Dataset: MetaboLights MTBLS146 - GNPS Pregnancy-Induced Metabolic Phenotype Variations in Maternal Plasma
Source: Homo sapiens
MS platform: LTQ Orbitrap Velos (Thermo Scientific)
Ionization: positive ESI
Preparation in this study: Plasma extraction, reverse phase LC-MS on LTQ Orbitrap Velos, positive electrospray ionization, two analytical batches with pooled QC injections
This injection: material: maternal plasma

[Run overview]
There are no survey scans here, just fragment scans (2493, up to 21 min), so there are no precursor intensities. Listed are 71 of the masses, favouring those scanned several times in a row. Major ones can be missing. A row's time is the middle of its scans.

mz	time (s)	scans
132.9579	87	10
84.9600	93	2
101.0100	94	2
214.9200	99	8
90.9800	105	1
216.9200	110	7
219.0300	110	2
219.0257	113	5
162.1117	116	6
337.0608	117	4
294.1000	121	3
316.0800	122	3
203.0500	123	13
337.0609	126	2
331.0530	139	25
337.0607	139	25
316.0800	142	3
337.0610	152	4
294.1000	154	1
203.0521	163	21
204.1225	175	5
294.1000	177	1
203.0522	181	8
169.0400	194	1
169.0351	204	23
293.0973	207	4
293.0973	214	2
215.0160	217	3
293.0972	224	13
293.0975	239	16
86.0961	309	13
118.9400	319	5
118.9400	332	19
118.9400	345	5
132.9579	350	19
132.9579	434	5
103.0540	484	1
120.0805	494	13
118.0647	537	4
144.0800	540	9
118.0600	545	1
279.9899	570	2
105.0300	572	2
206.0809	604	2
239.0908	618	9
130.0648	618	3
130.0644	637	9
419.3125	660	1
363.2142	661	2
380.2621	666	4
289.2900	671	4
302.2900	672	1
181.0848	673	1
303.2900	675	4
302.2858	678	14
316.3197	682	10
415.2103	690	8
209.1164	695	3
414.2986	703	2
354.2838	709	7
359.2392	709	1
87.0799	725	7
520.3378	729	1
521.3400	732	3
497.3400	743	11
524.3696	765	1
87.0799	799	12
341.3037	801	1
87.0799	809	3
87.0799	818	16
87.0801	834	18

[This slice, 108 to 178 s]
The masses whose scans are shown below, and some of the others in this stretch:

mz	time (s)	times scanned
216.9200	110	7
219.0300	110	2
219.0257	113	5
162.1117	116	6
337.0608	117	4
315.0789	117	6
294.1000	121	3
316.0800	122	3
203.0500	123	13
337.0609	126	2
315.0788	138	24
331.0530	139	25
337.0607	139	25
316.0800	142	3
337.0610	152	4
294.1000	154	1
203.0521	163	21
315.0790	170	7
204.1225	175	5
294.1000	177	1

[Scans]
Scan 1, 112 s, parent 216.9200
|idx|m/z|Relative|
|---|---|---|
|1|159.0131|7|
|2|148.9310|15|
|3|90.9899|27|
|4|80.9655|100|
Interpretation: Likely inorganic or metal-containing ion. This scan alone may not settle the call.

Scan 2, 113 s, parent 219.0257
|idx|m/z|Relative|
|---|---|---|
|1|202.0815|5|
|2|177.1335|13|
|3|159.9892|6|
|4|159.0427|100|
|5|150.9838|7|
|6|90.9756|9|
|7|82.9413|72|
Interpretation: Likely inorganic or metal-containing ion. This scan alone may not settle the call.

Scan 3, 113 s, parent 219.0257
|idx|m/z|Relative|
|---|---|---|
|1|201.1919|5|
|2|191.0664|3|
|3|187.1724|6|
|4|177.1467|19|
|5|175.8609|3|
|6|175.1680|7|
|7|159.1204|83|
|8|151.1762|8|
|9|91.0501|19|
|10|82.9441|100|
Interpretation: Likely inorganic or metal-containing ion. This scan alone may not settle the call.

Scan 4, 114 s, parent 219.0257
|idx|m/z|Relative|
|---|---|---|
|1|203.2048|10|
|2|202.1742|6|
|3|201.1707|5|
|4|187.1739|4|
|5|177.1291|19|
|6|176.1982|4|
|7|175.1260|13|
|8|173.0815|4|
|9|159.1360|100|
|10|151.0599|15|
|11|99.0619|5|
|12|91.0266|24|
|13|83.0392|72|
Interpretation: Likely inorganic or metal-containing ion. This scan alone may not settle the call.

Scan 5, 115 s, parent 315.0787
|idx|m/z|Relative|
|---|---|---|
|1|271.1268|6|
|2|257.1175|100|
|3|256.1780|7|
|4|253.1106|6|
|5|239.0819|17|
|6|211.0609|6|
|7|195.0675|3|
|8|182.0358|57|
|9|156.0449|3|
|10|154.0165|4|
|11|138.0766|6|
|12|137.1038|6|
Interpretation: Best ion formula, uncertain: C10H16N2NaO8+. This scan alone may not settle the call. Much of the strong signal is not assigned to this ion.

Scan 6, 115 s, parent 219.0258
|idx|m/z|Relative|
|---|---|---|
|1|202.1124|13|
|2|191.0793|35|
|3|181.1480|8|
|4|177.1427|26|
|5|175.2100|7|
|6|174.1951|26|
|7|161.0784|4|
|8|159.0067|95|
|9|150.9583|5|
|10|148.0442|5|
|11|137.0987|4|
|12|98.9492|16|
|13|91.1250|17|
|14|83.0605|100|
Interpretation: Likely inorganic or metal-containing ion. This scan alone may not settle the call.

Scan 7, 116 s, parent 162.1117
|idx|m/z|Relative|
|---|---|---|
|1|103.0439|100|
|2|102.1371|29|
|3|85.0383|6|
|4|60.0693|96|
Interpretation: Best ion formula, uncertain: C7H16NO3+. This scan alone may not settle the call. Much of the strong signal is not assigned to this ion.

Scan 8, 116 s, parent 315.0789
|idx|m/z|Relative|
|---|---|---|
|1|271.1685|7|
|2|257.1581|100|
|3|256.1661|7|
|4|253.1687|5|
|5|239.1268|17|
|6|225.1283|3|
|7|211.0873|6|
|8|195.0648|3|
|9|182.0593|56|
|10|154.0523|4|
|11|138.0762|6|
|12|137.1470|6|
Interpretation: Best ion formula, uncertain: C10H16N2NaO8+. This scan alone may not settle the call. Much of the strong signal is not assigned to this ion.

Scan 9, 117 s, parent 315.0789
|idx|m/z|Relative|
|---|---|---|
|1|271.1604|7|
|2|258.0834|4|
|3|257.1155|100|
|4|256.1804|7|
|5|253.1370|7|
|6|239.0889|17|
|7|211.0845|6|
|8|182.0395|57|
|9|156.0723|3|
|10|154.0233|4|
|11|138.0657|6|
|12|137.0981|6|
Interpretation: Best ion formula, uncertain: C10H16N2NaO8+. This scan alone may not settle the call. Much of the strong signal is not assigned to this ion.

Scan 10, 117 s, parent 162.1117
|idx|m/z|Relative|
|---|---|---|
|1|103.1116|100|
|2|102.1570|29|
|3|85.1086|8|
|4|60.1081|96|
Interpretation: Best ion formula, uncertain: C7H16NO3+. This scan alone may not settle the call. Much of the strong signal is not assigned to this ion.

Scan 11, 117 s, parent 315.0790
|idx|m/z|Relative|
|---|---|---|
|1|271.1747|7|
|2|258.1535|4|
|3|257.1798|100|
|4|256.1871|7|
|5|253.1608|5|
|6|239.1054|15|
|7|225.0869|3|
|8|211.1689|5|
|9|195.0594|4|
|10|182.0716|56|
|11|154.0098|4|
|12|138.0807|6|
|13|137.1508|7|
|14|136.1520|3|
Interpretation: The ion is C10H16N2NaO8+. This scan alone may not settle the call. Much of the strong signal is not assigned to this ion.

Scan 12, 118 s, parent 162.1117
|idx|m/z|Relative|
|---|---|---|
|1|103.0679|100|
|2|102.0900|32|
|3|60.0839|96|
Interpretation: Best ion formula, uncertain: C7H16NO3+. Much of the strong signal is not assigned to this ion.

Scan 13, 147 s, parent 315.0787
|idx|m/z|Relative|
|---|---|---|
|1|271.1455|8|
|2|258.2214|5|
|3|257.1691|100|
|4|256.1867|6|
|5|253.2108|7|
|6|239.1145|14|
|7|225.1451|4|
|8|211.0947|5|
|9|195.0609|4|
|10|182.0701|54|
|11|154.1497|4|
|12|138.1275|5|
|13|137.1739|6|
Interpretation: Best ion formula, uncertain: C10H16N2NaO8+. This scan alone may not settle the call. Much of the strong signal is not assigned to this ion.

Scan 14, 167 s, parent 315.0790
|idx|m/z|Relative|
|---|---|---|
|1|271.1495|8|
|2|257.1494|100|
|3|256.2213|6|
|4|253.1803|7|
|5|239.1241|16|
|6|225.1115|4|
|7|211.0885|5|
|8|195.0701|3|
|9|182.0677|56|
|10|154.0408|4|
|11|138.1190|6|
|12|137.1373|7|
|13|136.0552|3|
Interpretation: Best ion formula, uncertain: C10H16N2NaO8+. This scan alone may not settle the call. Much of the strong signal is not assigned to this ion.

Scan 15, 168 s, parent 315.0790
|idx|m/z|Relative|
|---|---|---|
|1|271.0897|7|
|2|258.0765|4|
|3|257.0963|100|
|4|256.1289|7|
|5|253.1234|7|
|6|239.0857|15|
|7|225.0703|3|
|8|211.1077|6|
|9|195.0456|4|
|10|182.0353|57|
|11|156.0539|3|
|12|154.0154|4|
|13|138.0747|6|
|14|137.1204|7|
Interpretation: Best ion formula, uncertain: C10H16N2NaO8+. This scan alone may not settle the call. Much of the strong signal is not assigned to this ion.

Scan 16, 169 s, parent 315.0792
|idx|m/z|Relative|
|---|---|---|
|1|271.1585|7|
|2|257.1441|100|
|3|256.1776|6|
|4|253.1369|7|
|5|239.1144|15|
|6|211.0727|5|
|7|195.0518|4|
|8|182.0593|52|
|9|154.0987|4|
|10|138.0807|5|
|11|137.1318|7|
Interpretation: The ion is C10H16N2NaO8+. This scan alone may not settle the call. Much of the strong signal is not assigned to this ion.

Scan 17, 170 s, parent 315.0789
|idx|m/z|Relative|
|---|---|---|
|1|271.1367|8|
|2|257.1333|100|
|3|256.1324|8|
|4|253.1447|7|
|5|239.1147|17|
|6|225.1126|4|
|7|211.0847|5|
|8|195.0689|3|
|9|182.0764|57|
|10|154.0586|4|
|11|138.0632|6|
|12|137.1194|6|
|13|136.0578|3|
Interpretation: Best ion formula, uncertain: C10H16N2NaO8+. This scan alone may not settle the call. Much of the strong signal is not assigned to this ion.

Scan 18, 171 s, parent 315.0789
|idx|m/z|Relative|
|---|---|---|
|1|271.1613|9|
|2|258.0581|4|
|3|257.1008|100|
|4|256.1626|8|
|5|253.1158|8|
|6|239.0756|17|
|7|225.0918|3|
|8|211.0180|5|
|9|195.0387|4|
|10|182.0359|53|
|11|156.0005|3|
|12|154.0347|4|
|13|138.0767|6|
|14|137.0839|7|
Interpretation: Best ion formula, uncertain: C10H16N2NaO8+. This scan alone may not settle the call. Much of the strong signal is not assigned to this ion.

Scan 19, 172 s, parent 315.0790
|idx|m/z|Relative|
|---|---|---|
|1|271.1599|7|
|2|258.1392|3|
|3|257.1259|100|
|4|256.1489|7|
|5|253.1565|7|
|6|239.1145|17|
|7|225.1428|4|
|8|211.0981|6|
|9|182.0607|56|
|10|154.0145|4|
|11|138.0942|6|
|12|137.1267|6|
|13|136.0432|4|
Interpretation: Best ion formula, uncertain: C10H16N2NaO8+. This scan alone may not settle the call. Much of the strong signal is not assigned to this ion.

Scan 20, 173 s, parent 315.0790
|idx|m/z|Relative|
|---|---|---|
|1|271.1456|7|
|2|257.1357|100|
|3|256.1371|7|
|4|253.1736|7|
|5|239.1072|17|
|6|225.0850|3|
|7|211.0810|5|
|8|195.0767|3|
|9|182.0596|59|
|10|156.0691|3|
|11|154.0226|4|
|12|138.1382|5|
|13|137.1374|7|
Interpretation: Best ion formula, uncertain: C10H16N2NaO8+. This scan alone may not settle the call. Much of the strong signal is not assigned to this ion.

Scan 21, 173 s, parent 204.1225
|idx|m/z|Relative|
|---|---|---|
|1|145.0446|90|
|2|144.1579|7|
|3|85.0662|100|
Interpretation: Best ion formula, uncertain: C9H18NO4+. This scan alone may not settle the call.
Peak formulas, by exact mass: 85.0662 C5H9O+

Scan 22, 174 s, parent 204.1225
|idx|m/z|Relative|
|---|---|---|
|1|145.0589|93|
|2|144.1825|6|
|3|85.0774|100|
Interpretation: Best ion formula, uncertain: C9H18NO4+. This scan alone may not settle the call. Much of the strong signal is not assigned to this ion.

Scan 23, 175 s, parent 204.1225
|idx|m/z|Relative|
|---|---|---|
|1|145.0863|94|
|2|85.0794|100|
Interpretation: Best ion formula, uncertain: C9H18NO4+. This scan alone may not settle the call. Much of the strong signal is not assigned to this ion.

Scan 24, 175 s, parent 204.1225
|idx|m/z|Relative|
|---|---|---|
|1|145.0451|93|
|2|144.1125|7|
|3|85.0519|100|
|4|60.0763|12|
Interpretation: Best ion formula, uncertain: C9H18NO4+. This scan alone may not settle the call. Much of the strong signal is not assigned to this ion.

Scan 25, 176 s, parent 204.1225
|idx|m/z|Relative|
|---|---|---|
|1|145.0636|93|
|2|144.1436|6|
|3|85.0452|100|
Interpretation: Best ion formula, uncertain: C9H18NO4+. This scan alone may not settle the call. Much of the strong signal is not assigned to this ion.

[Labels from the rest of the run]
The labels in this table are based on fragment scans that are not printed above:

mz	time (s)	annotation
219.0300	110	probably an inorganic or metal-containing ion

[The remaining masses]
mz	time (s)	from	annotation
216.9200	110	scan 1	probably an inorganic or metal-containing ion
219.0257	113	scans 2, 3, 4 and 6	probably an inorganic or metal-containing ion
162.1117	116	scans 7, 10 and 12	tentatively C7H16NO3+ (the spectrum may be mixed)
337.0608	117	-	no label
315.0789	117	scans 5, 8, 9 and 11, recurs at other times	tentatively C10H16N2NaO8+ (the spectrum may be mixed) (perhaps background, or a peak's tail)
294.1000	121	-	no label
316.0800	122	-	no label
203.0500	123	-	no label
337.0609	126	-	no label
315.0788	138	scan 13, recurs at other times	tentatively C10H16N2NaO8+ (the spectrum may be mixed) (perhaps background, or a peak's tail)
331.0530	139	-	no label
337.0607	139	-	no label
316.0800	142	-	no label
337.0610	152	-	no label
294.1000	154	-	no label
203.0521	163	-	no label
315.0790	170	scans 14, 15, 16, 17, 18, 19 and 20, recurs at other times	tentatively C10H16N2NaO8+ (the spectrum may be mixed) (perhaps background, or a peak's tail)
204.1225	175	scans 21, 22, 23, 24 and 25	tentatively C9H18NO4+
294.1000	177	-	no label